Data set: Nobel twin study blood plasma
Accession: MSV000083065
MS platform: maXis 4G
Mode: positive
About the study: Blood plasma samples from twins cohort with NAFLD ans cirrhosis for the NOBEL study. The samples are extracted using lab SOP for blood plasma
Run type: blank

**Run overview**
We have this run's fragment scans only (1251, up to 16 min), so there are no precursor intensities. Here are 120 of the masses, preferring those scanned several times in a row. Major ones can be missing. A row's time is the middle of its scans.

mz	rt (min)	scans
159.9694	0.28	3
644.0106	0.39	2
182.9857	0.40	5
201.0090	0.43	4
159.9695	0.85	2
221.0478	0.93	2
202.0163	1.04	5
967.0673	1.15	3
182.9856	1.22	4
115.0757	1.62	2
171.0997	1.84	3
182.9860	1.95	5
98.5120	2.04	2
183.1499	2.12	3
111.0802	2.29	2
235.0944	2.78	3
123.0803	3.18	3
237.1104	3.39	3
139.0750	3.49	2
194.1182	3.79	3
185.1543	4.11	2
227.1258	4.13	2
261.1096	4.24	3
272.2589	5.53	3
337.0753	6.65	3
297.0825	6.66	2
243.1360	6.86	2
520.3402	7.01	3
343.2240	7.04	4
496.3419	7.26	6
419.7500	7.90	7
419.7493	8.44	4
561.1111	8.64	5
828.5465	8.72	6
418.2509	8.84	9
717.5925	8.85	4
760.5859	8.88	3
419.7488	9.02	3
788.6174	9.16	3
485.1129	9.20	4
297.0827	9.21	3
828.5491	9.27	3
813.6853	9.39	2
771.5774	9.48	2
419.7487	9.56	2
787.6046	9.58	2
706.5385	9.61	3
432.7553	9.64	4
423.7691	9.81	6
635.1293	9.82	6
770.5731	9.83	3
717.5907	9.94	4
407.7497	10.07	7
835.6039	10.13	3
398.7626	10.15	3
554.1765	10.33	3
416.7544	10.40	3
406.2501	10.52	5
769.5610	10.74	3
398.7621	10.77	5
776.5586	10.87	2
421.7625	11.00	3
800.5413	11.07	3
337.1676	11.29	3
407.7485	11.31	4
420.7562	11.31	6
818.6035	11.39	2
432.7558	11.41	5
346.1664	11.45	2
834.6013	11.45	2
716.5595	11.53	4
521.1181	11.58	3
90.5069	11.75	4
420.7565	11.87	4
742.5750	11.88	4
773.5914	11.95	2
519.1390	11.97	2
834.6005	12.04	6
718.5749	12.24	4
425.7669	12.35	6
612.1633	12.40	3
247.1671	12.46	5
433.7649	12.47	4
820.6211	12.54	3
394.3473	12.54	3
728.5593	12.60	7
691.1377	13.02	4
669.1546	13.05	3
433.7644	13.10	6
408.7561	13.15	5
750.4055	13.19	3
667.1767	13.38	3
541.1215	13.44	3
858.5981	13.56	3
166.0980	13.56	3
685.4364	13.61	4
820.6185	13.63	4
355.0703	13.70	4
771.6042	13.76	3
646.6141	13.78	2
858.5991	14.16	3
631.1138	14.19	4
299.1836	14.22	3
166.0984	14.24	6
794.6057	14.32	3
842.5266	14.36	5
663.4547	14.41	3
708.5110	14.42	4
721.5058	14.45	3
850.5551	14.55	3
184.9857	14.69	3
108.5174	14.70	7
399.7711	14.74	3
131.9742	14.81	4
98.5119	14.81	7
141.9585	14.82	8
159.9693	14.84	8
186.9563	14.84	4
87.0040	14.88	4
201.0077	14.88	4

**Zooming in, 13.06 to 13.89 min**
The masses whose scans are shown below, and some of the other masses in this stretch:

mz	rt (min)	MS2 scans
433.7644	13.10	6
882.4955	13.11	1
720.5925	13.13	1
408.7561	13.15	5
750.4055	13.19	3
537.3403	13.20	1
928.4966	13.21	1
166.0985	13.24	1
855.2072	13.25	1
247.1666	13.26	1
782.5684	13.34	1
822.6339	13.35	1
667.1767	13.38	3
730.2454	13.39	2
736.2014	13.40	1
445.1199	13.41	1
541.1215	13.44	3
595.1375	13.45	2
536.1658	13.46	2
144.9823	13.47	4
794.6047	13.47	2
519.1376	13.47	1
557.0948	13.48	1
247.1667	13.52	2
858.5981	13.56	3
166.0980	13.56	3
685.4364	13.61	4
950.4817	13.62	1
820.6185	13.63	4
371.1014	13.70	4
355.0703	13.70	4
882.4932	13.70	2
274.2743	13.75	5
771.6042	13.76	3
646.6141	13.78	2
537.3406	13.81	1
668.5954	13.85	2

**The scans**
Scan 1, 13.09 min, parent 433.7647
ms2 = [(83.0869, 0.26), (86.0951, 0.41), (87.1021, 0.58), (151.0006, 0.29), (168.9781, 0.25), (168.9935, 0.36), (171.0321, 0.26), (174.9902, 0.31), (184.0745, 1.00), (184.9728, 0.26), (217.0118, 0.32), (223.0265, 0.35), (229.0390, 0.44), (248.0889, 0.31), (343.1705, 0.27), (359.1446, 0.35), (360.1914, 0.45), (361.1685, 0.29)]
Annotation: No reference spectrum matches. No formula scored well.

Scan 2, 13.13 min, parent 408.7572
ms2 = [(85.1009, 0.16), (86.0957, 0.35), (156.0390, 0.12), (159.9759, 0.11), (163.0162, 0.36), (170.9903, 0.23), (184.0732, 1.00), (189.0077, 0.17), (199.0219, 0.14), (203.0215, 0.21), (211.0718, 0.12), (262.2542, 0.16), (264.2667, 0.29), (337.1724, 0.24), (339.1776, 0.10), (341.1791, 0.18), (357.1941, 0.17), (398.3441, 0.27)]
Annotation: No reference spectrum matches. No formula scored well.

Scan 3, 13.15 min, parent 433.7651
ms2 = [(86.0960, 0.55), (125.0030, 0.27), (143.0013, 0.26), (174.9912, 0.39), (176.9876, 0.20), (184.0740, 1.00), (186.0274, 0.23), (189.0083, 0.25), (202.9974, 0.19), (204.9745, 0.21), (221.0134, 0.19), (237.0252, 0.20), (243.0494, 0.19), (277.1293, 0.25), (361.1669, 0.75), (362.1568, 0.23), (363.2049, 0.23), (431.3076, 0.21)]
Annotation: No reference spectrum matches. No formula scored well.

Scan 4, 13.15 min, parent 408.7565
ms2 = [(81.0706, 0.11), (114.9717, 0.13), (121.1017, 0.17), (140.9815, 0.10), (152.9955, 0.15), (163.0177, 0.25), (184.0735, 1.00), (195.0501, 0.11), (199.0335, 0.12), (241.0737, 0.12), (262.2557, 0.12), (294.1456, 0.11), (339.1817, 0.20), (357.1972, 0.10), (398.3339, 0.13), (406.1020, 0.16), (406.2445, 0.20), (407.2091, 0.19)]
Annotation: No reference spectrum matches. No formula scored well.

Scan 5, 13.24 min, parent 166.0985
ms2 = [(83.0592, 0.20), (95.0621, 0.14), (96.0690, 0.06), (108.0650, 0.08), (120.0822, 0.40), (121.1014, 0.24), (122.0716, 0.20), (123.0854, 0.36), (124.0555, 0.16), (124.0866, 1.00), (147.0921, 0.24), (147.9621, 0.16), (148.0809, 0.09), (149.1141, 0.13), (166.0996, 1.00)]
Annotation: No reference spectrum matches. No formula scored well.

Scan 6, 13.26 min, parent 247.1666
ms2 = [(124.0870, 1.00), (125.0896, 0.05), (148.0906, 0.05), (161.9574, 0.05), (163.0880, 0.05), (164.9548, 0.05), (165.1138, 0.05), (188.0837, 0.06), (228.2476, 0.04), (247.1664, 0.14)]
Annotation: Ion formula probably C12H19N6+. A better scan would help confirm this. Confidence 0.90.
Peak assignments: 247.1664 C12H19N6+ precursor; 165.1138 C8H13N4+; 124.0870 C6H10N3+

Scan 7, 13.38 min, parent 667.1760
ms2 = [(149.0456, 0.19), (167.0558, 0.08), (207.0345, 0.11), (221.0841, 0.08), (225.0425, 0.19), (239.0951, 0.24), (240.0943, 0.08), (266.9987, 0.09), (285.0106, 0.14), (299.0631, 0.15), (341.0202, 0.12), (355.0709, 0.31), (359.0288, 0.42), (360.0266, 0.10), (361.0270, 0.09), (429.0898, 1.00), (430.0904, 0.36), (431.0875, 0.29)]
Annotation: Likely siloxane background ion. Confidence 0.95.

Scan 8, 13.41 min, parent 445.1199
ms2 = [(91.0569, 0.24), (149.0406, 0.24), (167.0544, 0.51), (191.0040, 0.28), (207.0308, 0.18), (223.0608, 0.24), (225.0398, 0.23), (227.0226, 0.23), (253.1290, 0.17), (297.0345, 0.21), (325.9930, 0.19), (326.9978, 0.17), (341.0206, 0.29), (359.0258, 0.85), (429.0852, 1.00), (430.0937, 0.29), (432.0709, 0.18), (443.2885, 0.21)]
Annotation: Likely siloxane background ion. A better scan would help confirm this. Confidence 0.93.

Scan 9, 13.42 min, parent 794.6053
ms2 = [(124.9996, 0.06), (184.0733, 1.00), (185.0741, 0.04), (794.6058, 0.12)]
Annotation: C46H85NO7P+; most likely C46H84NO7P as [M+H]+. No structure assigned. Confidence 0.96. Likely class: Glycerophospholipids.
Peak assignments: 794.6058 C46H85NO7P+ precursor; 124.9996 C2H6O4P+

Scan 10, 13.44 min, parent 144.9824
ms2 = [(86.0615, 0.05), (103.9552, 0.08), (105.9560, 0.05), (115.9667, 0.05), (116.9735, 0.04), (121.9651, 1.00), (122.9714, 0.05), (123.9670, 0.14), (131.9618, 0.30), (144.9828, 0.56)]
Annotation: Likely inorganic or metal-containing ion. Confidence 0.80.

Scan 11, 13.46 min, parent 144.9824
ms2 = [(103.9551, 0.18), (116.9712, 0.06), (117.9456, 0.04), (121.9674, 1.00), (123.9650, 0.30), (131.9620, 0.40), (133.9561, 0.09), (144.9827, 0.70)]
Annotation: Likely inorganic or metal-containing ion. Confidence 0.80.

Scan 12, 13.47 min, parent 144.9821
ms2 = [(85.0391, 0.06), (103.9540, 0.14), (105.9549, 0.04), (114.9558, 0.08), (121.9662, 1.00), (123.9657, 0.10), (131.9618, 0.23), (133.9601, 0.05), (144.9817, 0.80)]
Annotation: Likely inorganic or metal-containing ion. Confidence 0.80.

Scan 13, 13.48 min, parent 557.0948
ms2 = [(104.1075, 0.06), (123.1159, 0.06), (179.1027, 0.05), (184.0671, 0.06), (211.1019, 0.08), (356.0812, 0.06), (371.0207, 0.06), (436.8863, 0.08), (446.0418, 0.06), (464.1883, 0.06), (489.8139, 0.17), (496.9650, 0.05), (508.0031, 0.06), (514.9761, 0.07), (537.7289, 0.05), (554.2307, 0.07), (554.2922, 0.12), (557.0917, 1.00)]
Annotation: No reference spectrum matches. No formula scored well.

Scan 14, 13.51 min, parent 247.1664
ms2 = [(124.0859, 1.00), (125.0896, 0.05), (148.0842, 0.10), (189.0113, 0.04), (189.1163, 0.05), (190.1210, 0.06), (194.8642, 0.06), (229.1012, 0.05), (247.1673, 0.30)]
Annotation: Ion formula probably C12H19N6+. A better scan would help confirm this.

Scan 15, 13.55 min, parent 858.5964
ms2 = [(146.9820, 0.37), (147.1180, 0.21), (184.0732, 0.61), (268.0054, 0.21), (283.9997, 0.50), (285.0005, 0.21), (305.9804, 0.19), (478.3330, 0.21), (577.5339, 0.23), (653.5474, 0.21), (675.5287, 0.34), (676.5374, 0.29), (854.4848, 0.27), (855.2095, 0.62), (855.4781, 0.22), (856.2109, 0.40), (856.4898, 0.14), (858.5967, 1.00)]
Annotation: Ion formula probably C48H86NNaO8P+. A better scan would help confirm this. Confidence 0.74.
Peak assignments: 858.5967 C48H86NNaO8P+ precursor; 676.5374 C39H76NNaO4P+; 146.9820 C2H5NaO4P+

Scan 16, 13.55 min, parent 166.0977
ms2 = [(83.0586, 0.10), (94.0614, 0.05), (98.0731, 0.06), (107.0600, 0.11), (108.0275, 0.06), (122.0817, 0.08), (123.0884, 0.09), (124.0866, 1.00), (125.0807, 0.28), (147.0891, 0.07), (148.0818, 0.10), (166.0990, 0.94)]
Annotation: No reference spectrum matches. Ranked ion formulas (unconfirmed): C8H12N3O+, score 0.15. Neutral losses: C2H2O to 124.0866.

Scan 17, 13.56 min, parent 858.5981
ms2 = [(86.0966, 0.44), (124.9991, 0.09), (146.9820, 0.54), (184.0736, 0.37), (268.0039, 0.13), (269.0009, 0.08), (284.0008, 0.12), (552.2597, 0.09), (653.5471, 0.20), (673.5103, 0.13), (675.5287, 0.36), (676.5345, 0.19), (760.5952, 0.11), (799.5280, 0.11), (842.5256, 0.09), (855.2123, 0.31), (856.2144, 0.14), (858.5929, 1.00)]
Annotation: Probably PC 40:5, C48H86NO8P, as [M+Na]+. Confidence 0.75.
Peak assignments: 858.5929 C48H86NNaO8P+ precursor; 799.5280 C45H77NaO8P+; 760.5952 C44H84NNaO5P+; 146.9820 C2H5NaO4P+; 86.0966 C5H12N+

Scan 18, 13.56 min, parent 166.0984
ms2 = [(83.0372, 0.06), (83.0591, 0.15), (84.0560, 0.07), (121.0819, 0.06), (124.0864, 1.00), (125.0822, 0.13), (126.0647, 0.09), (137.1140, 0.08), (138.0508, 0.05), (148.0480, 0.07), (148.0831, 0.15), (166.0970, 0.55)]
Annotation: C8H12N3O+; most likely C8H11N3O as [M+H]+. No structure assigned. A better scan would help confirm this. Confidence 0.74.
Chance of each structure for C8H11N3O [M+H]+: N-(2,5-dimethylpyrimidin-4-yl)acetamide, CC(=O)Nc1nc(C)ncc1C (in silico): 0.07; CC(=O)Nc1cnc(C)nc1C (in silico): 0.03; CC(=O)Nc1nc(C)cnc1C (in silico): 0.03; none of these: 0.87
Peak assignments: 166.0970 C8H12N3O+ precursor; 124.0864 C6H10N3+; 84.0560 C3H6N3+

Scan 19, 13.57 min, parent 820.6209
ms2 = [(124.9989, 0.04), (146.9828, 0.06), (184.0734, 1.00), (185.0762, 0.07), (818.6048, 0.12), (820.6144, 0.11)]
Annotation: C48H87NO7P+; most likely C48H86NO7P as [M+H]+. No structure assigned. Confidence 0.79. Likely class: Glycerophospholipids.
Peak assignments: 820.6144 C48H87NO7P+ precursor; 124.9989 C2H6O4P+

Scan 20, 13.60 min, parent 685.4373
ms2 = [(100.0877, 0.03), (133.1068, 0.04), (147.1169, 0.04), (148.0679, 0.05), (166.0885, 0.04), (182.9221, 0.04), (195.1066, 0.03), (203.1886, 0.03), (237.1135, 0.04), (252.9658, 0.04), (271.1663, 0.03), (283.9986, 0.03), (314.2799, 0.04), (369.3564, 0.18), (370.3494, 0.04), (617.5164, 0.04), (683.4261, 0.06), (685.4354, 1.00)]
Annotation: The ion is C42H63NaO4P+. Another ion of the same compound would help confirm this.

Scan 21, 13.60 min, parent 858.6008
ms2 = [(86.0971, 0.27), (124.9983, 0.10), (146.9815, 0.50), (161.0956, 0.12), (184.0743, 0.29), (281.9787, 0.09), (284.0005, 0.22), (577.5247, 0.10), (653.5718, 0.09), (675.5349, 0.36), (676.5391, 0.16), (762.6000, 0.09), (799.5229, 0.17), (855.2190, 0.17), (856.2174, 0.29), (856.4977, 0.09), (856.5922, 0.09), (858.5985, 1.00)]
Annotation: Probably PC 40:5, C48H86NO8P, as [M+Na]+. Confidence 0.75.
Peak assignments: 858.5985 C48H86NNaO8P+ precursor; 799.5229 C45H77NaO8P+; 577.5247 C40H67NO+•; 161.0956 C11H13O+; 146.9815 C2H5NaO4P+; 86.0971 C5H12N+

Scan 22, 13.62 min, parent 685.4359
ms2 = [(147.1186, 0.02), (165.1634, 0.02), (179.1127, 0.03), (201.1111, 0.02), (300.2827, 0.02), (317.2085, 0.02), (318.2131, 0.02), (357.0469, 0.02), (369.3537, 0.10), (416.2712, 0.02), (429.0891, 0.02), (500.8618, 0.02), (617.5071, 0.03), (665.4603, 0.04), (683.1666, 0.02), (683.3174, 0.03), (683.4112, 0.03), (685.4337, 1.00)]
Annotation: The ion is C42H63NaO4P+. Another ion of the same compound would help confirm this.

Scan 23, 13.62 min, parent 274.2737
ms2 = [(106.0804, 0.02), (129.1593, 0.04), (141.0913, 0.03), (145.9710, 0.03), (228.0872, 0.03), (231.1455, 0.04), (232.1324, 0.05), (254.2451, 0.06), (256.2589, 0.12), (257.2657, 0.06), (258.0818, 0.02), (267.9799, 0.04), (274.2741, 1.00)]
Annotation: Ion formula probably C16H36NO2+.

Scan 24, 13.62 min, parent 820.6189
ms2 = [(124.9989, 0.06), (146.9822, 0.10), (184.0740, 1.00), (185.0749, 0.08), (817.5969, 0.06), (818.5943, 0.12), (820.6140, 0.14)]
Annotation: C48H87NO7P+; most likely C48H86NO7P as [M+H]+. No structure assigned. Confidence 0.91. Likely class: Glycerophospholipids. A better scan would help confirm this.
Peak assignments: 820.6140 C48H87NO7P+ precursor; 124.9989 C2H6O4P+

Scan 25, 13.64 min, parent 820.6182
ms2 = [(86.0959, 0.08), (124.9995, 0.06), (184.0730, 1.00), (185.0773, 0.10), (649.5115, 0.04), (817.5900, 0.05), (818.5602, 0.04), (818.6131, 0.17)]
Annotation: C48H87NO7P+; most likely C48H86NO7P as [M+H]+. No structure assigned. Confidence 0.91. Likely class: Glycerophospholipids. A better scan would help confirm this.
Peak assignments: 124.9995 C2H6O4P+; 86.0959 C5H12N+

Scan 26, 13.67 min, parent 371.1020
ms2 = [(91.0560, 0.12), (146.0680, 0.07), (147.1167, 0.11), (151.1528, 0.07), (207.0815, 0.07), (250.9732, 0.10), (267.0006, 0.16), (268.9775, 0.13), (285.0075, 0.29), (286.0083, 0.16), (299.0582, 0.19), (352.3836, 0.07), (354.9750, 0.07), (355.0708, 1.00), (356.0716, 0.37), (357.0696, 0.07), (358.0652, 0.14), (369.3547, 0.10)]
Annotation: Likely siloxane background ion. Confidence 0.95.

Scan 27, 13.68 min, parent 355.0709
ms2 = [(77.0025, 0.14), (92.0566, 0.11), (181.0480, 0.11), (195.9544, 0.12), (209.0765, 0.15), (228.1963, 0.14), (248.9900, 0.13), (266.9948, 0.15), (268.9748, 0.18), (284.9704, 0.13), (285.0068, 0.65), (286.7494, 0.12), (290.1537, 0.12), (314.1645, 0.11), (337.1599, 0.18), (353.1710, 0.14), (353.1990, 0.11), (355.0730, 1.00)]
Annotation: Ion formula probably C19H16O5P+. Possibly formed in the source. Some main peaks are unassigned, so the spectrum may be mixed.

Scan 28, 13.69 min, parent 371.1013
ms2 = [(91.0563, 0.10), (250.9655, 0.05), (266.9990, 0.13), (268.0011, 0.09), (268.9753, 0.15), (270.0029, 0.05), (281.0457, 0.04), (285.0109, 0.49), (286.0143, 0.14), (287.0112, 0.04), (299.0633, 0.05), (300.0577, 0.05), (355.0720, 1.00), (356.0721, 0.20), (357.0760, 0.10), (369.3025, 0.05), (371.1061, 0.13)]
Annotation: Likely siloxane background ion. Confidence 0.95.

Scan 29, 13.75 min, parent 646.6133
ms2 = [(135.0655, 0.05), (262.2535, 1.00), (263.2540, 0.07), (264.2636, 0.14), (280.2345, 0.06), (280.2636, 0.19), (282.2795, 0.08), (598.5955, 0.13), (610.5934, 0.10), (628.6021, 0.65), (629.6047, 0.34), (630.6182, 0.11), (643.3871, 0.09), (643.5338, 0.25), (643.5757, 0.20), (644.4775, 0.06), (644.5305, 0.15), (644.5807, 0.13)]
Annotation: C42H80NO3+; most likely C42H79NO3 as [M+H]+. No structure assigned. Confidence 0.95. Likely class: Sphingolipids.
Peak assignments: 628.6021 C42H78NO2+; 610.5934 C42H76NO+; 282.2795 C18H36NO+; 280.2636 C18H34NO+; 262.2535 C18H32N+

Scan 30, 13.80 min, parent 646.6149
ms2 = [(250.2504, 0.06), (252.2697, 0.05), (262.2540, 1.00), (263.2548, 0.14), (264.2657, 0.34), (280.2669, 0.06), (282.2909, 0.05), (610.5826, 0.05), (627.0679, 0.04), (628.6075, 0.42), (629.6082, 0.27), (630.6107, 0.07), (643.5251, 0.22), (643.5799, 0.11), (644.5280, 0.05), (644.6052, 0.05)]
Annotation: C42H80NO3+; most likely C42H79NO3 as [M+H]+. No structure assigned. Confidence 0.98.
Peak assignments: 629.6082 C42H79NO2+•; 262.2540 C18H32N+; 252.2697 C17H34N+

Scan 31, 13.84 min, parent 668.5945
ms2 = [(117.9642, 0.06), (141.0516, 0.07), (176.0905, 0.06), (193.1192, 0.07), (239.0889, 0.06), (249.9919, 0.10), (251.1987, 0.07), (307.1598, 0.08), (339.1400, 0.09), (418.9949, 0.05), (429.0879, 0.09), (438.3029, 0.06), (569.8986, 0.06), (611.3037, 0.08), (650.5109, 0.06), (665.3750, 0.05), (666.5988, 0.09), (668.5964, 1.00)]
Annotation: Comes out with scan 29, and the two masses fit one molecule, C42H79NO3, as [M+H]+ there and [M+Na]+ here. So this ion is probably C42H79NNaO3+.

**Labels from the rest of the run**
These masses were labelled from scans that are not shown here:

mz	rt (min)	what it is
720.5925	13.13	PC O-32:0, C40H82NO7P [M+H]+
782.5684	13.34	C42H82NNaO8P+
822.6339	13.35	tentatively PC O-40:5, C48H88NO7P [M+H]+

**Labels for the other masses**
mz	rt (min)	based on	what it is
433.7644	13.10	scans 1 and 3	unlabelled
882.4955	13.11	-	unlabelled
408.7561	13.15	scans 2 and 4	unlabelled
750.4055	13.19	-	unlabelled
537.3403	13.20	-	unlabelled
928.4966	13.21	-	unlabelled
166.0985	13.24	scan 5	unlabelled
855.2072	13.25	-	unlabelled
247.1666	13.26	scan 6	tentatively C12H19N6+
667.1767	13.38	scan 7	probably a siloxane background ion
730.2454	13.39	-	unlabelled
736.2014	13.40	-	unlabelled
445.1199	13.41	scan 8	probably a siloxane background ion
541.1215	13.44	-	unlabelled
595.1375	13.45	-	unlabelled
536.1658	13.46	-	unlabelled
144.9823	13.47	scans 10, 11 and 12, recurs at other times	probably an inorganic or metal-containing ion (perhaps background, or a peak's tail)
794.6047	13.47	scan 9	probably C46H84NO7P [M+H]+
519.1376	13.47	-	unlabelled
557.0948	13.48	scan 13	unlabelled
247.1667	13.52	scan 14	tentatively C12H19N6+
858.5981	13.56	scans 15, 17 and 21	likely PC 40:5, C48H86NO8P [M+Na]+
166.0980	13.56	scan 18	probably C8H11N3O [M+H]+
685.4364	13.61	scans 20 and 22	probably C42H63NaO4P+
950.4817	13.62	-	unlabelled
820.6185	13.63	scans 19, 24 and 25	probably C48H86NO7P [M+H]+
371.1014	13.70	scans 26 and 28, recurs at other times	probably a siloxane background ion (perhaps background, or a peak's tail)
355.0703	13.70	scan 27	tentatively C19H16O5P+ (the spectrum may be mixed)
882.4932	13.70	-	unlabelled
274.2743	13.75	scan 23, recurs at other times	tentatively C16H36NO2+ (perhaps background, or a peak's tail)
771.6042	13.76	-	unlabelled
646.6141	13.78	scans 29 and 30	probably C42H79NO3 [M+H]+
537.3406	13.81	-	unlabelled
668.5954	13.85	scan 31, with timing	probably [M+Na]+ of the molecule that gives 646.6141 (C42H79NO3)

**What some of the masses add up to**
- At 13.78 min, 2 masses probably come from one molecule, C42H79NO3: 646.6141 [M+H]+ and 668.5954 [M+Na]+.